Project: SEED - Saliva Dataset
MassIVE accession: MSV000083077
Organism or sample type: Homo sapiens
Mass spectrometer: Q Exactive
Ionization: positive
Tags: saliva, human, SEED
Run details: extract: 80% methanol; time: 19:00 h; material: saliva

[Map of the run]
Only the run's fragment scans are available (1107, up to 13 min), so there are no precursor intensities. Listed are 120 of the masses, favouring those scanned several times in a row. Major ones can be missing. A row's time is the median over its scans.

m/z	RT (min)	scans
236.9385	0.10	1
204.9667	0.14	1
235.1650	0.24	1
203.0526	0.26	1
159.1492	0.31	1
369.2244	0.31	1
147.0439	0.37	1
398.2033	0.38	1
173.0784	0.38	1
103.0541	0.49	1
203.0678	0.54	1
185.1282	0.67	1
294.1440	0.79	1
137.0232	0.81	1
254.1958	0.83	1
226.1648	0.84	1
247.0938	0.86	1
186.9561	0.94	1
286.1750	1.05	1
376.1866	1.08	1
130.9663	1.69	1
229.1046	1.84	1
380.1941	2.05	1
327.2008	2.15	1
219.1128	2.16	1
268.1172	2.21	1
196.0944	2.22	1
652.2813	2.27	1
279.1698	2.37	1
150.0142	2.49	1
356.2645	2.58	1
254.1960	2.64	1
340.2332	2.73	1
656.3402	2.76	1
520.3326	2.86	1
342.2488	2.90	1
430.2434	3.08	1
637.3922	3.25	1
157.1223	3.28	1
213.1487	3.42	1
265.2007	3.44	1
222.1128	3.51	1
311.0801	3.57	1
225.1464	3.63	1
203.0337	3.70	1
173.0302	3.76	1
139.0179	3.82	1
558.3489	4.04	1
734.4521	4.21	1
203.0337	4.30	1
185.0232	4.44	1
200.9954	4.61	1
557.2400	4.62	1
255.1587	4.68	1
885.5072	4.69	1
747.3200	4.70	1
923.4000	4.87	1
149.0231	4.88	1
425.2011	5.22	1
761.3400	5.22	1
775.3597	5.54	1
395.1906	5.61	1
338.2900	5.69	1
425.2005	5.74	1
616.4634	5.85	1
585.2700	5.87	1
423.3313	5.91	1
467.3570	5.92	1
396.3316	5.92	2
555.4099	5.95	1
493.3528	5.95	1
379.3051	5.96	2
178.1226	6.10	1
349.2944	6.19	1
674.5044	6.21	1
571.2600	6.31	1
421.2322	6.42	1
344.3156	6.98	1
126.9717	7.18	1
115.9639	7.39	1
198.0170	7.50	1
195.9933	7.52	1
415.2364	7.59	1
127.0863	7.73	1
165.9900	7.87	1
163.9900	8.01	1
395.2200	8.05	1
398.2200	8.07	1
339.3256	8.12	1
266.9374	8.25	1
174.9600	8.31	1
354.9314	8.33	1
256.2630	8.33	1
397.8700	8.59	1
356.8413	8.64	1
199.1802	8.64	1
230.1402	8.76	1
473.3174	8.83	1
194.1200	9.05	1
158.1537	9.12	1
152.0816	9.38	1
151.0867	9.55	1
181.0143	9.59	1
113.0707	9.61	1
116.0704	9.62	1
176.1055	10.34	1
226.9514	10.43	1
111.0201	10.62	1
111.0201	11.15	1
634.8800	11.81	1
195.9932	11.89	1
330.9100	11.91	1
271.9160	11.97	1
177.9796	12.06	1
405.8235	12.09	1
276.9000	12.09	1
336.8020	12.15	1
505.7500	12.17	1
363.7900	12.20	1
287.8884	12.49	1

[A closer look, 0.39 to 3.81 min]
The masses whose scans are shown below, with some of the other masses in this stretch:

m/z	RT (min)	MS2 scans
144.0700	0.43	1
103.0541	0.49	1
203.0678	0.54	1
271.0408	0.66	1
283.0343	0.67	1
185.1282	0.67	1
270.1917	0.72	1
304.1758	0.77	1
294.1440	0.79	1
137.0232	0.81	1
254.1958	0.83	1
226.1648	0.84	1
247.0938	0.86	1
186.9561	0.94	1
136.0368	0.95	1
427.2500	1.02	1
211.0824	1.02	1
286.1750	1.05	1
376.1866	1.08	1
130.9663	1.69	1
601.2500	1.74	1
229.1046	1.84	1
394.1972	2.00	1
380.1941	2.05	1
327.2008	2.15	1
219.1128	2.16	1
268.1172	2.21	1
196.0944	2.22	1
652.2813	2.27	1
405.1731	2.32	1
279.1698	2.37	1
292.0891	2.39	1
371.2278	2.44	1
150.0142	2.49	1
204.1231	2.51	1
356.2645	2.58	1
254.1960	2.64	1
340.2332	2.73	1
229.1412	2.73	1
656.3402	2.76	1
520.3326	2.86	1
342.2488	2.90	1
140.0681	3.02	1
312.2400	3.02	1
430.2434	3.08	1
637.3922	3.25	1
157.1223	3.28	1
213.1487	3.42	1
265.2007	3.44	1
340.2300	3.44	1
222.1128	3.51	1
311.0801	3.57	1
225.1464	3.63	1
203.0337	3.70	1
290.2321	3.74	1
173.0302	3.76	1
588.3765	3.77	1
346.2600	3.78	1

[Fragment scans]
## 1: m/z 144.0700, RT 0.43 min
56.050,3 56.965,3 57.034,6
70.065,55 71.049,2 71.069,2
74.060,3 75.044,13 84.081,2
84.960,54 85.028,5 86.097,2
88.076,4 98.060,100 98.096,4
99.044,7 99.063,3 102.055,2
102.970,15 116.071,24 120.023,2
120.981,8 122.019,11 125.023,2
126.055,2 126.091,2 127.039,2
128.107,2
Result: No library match. Formula: undetermined. Small ions: 70.065 C4H8N+.

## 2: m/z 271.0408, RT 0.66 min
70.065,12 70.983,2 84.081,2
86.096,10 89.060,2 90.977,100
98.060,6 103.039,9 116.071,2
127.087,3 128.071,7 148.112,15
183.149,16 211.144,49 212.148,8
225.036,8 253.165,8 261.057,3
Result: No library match. Formula: undetermined. Losses from the precursor: C6H12O6 to 90.977. Small ions: 103.039 C4H7O3+, 70.065 C4H8N+.

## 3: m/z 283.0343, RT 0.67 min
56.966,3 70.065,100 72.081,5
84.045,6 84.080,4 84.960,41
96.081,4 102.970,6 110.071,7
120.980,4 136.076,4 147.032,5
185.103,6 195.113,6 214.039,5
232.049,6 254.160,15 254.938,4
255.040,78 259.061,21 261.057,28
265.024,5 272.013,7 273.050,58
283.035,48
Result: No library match. Formula: undetermined. Losses from the precursor: CO to 255.040. Small ions: 84.045 C4H6NO+, 70.065 C4H8N+.

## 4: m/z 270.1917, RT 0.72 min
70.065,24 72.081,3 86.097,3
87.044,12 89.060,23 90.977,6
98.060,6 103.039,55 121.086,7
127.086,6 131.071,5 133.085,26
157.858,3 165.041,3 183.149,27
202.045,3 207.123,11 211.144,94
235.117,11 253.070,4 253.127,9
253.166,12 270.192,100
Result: C12H24N5O2+; most likely C12H23N5O2 as [M+H]+. No structure assigned. Estimated probability 0.71.
Peak assignments: 70.065: C4H8N+; 87.044: C4H7O2+; 98.060: C5H8NO+; 127.086: C6H11N2O+; 183.149: C10H19N2O+ (C2H5N3O lost); 211.144: C11H19N2O2+ (CH5N3 lost); 253.166: C12H21N4O2+ (NH3 lost); 270.192: C12H24N5O2+ precursor
Ranked candidates for C12H23N5O2 [M+H]+: cyclo(L-Leu-Arg), CC(C)CC1NC(=O)C(CCCNC(=N)N)NC1=O: 0.30; CCC(C)C1NC(=O)C(CCCNC(=N)N)NC1=O (in silico): 0.05; not listed: 0.65

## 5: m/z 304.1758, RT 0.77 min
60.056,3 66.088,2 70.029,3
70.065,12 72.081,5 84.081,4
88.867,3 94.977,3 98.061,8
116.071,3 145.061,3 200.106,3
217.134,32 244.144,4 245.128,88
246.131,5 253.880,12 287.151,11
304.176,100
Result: [M+H]+ of C15H21N5O2; probably N=C(N)NCCCC1NC(=O)C(Cc2ccccc2)NC1=O or a near isomer. Estimated probability 0.73. Likely class: Carboxylic acids and derivatives.
Peak assignments: 70.065: C4H8N+; 72.081: C4H10N+; 84.081: C5H10N+; 98.061: C5H8NO+; 217.134: C13H17N2O+ (C2H5N3O lost); 244.144: C14H18N3O+ (CH4N2O lost); 245.128: C14H17N2O2+ (CH5N3 lost); 287.151: C15H19N4O2+ (NH3 lost); 304.176: C15H22N5O2+ precursor

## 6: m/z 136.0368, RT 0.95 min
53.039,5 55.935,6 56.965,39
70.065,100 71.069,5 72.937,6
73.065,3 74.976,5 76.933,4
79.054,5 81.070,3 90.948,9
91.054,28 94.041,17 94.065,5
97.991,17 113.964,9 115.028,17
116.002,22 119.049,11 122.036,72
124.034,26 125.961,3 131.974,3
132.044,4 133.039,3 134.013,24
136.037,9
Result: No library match. Formula: undetermined.

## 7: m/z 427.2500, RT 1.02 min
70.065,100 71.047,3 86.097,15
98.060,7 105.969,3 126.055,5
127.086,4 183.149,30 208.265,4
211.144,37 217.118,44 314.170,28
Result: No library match. Formula: undetermined. Small ions: 126.055 C6H8NO2+, 98.060 C5H8NO+, 86.097 C5H12N+, 70.065 C4H8N+.

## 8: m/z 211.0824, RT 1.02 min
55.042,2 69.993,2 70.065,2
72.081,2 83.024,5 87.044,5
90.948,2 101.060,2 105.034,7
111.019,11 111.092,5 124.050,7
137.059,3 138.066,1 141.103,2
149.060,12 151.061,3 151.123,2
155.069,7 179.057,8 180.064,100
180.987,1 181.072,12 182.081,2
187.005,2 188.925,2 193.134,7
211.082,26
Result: C8H11N4O3+; most likely C8H10N4O3 as [M+H]+. No structure assigned. Estimated probability 0.85.
Peak assignments: 83.024: C3H3N2O+; 87.044: C4H7O2+; 111.019: C4H3N2O2+; 111.092: C6H11N2+ (C2N2O3 lost); 124.050: C5H6N3O+ (C3H5NO2 lost); 179.057: C7H7N4O2+ (CH4O lost); 180.064: C7H8N4O2+•; 181.072: C7H9N4O2+ (CH2O lost); 211.082: C8H11N4O3+ precursor
Ranked candidates for C8H10N4O3 [M+H]+: COn1c(=O)c2c(ncn2C)n(C)c1=O (in silico): 0.15; 1-methoxy-3,8-dimethyl-7H-purine-2,6-dione, COn1c(=O)c2[nH]c(C)nc2n(C)c1=O: 0.07; 6-methoxy-1,4-dimethylpyrazolo[4,5-d]pyrimidine-5,7-dione, COn1c(=O)c2c(cnn2C)n(C)c1=O: 0.05; not listed: 0.73

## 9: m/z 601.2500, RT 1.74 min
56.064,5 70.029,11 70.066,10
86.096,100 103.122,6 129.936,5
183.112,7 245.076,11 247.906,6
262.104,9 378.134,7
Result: C24H37N6O12+; most likely C24H36N6O12 as [M+H]+. No structure assigned. Estimated probability 0.76.
Peak assignments: 70.029: C3H4NO+; 70.066: C4H8N+; 86.096: C5H12N+; 103.122: C5H15N2+; 183.112: C9H15N2O2+; 245.076: C7H11N5O5+•; 262.104: C9H16N3O6+

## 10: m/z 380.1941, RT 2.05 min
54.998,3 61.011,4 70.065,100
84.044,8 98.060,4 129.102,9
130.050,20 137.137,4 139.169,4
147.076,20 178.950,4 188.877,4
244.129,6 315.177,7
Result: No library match. Formula: undetermined. Small ions: 147.076 C5H11N2O3+, 130.050 C5H8NO3+, 84.044 C4H6NO+, 70.065 C4H8N+.

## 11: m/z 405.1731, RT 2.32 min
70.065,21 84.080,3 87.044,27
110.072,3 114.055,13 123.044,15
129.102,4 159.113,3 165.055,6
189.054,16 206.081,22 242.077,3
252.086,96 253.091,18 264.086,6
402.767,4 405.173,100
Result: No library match. Formula: undetermined. Small ions: 123.044 C7H7O2+, 114.055 C5H8NO2+, 87.044 C4H7O2+, 70.065 C4H8N+.

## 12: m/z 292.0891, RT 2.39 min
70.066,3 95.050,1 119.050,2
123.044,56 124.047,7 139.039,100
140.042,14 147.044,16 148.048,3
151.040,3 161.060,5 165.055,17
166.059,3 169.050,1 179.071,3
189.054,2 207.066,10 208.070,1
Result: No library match. Formula: undetermined. Small ions: 139.039 C7H7O3+, 123.044 C7H7O2+.

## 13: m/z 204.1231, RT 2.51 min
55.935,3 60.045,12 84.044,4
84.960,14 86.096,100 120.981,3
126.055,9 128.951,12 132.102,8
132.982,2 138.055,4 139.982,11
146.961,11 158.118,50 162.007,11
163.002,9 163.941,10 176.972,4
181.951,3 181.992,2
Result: Composition C9H18NO4+; not identified further. Estimated probability 0.97. Likely class: Carboxylic acids and derivatives. This scan alone may not settle the call.
Peak assignments: 60.045: C2H6NO+; 84.044: C4H6NO+; 86.096: C5H12N+; 126.055: C6H8NO2+; 132.102: C6H14NO2+ (C3H4O2 lost); 158.118: C8H16NO2+ (CH2O2 lost)

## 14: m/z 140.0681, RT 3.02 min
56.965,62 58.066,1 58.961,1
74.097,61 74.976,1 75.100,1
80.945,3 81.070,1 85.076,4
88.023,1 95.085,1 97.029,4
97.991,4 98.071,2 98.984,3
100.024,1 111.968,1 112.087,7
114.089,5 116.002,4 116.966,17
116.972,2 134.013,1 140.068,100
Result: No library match. Formula: undetermined.

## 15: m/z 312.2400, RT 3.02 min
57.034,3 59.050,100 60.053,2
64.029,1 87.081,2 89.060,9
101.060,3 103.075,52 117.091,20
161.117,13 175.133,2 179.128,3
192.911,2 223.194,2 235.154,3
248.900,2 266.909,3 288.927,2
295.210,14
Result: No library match. Formula: undetermined. Small ions: 103.075 C5H11O2+, 89.060 C4H9O2+, 59.050 C3H7O+.

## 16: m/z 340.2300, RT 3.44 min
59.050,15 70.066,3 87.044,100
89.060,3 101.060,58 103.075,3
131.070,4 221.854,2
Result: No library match. Candidate ion formulas, none certain: C19H34NO2S+ 0.52. Top candidate: [M+H]+ of C19H33NO2S. Under C19H34NO2S+: assigned product ions: 101.060 C5H9O2+, 87.044 C4H7O2+, 59.050 C3H7O+.

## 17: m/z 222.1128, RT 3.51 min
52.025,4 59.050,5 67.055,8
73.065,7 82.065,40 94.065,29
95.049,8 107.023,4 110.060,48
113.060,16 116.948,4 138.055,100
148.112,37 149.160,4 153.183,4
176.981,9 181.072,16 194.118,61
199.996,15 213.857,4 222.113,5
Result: C12H16NO3+; most likely C12H15NO3 as [M+H]+. No structure assigned. Estimated probability 0.79.
Peak assignments: 59.050: C3H7O+; 67.055: C5H7+; 73.065: C4H9O+; 82.065: C5H8N+; 94.065: C6H8N+; 95.049: C6H7O+; 110.060: C6H8NO+; 113.060: C6H9O2+; 138.055: C7H8NO2+ (C5H8O lost); 148.112: C10H14N+ (C2H2O3 lost); 194.118: C11H16NO2+ (CO lost); 222.113: C12H16NO3+ precursor
Ranked candidates for C12H15NO3 [M+H]+: CCC(C)C1C(=O)OCc2ccc(C=O)n21: 0.42; Cc1ccc(C=O)n1C1C(=O)OC(C)C1C (in silico): 0.03; not listed: 0.55

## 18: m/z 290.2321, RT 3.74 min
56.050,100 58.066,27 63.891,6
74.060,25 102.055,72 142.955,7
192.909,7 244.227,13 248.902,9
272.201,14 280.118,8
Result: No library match. Candidate ion formulas, none certain: C15H32NO4+ 0.90. Top candidate: [M+H]+ of C15H31NO4. Under C15H32NO4+: fragment formulas: 244.227 C14H30NO2+, 102.055 C4H8NO2+, 74.060 C3H8NO+, 58.066 C3H8N+, 56.050 C3H6N+. Losses from the precursor: CH2O2 to 244.227.

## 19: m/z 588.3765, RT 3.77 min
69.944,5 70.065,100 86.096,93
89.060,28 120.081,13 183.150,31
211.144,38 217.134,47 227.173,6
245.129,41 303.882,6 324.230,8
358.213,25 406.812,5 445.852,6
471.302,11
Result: Tentatively CCC(C)C(NC(=O)C1CCCN1C(=O)C(N)Cc1ccccc1)C(=O)NC(CC(C)C)C(=O)NC(C(=O)O)C(C)C or a related isomer (C31H49N5O6, [M+H]+). Estimated probability 0.53.
Peak assignments: 70.065: C4H8N+; 86.096: C5H12N+; 120.081: C8H10N+; 183.150: C10H19N2O+; 211.144: C11H19N2O2+; 217.134: C13H17N2O+; 245.129: C14H17N2O2+; 358.213: C20H28N3O3+

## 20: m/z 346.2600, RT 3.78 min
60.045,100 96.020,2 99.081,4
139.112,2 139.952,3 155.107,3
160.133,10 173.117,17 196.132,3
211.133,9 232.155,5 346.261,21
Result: Best ion formula, uncertain: C18H36NO5+. This scan alone may not settle the call. Estimated probability 0.71.
Peak assignments: 60.045: C2H6NO+; 160.133: C8H18NO2+; 173.117: C9H17O3+; 232.155: C11H22NO4+; 346.261: C18H36NO5+ precursor

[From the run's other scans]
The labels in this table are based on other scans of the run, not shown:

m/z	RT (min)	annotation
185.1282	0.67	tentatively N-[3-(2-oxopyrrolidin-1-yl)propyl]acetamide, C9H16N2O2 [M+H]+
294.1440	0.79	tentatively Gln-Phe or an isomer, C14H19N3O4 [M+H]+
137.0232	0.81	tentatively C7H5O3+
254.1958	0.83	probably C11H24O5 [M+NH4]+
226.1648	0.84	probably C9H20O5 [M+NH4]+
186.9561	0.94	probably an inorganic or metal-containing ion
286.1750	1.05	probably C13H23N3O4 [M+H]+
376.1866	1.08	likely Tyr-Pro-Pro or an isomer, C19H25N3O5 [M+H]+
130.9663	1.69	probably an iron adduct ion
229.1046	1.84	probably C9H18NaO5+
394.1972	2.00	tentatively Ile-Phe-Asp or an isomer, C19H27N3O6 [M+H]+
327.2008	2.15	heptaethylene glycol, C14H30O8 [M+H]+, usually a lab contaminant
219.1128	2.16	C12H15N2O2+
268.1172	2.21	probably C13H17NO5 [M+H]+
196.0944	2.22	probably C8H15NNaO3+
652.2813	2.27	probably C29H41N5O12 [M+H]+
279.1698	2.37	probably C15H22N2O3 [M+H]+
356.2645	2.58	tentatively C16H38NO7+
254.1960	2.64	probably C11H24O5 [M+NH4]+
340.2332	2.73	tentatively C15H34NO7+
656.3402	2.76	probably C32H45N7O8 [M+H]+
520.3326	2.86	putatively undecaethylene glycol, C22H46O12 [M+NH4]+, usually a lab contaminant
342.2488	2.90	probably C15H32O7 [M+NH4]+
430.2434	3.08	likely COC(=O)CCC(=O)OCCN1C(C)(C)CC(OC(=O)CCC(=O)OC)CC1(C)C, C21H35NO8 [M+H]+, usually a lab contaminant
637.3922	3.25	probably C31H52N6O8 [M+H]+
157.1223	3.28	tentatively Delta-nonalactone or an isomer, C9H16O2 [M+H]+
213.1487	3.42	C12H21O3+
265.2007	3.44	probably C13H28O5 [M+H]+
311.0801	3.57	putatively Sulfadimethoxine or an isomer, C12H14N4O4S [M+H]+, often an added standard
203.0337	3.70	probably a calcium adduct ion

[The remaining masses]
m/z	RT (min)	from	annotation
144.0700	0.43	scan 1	unknown
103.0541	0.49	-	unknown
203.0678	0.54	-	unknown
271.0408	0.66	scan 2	unknown
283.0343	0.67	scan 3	unknown
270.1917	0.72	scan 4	probably C12H23N5O2 [M+H]+
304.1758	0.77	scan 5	likely N=C(N)NCCCC1NC(=O)C(Cc2ccccc2)NC1=O or an isomer, C15H21N5O2 [M+H]+
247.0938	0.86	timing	probably [M+K]+ of the molecule that gives 226.1648 (C9H20O5)
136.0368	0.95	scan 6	unknown
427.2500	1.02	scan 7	unknown
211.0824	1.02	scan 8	probably C8H10N4O3 [M+H]+
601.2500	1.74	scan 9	probably C24H36N6O12 [M+H]+
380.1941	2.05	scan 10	unknown
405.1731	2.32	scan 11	unknown
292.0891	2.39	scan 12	unknown
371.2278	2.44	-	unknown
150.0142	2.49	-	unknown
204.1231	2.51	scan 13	probably C9H18NO4+
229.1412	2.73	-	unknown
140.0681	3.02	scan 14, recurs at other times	unknown (perhaps background, or a peak's tail)
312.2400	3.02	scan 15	unknown
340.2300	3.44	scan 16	unknown
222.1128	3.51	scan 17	probably C12H15NO3 [M+H]+
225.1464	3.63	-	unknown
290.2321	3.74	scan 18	unknown
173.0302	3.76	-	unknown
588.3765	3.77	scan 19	tentatively CCC(C)C(NC(=O)C1CCCN1C(=O)C(N)Cc1ccccc1)C(=O)NC(CC(C)C)C(=O)NC(C(=O)O)C(C)C or an isomer, C31H49N5O6 [M+H]+
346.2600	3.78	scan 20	tentatively C18H36NO5+

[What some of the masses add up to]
- At 0.84 min, 2 masses probably come from one molecule, C9H20O5: 226.1648 [M+NH4]+ and 247.0938 [M+K]+.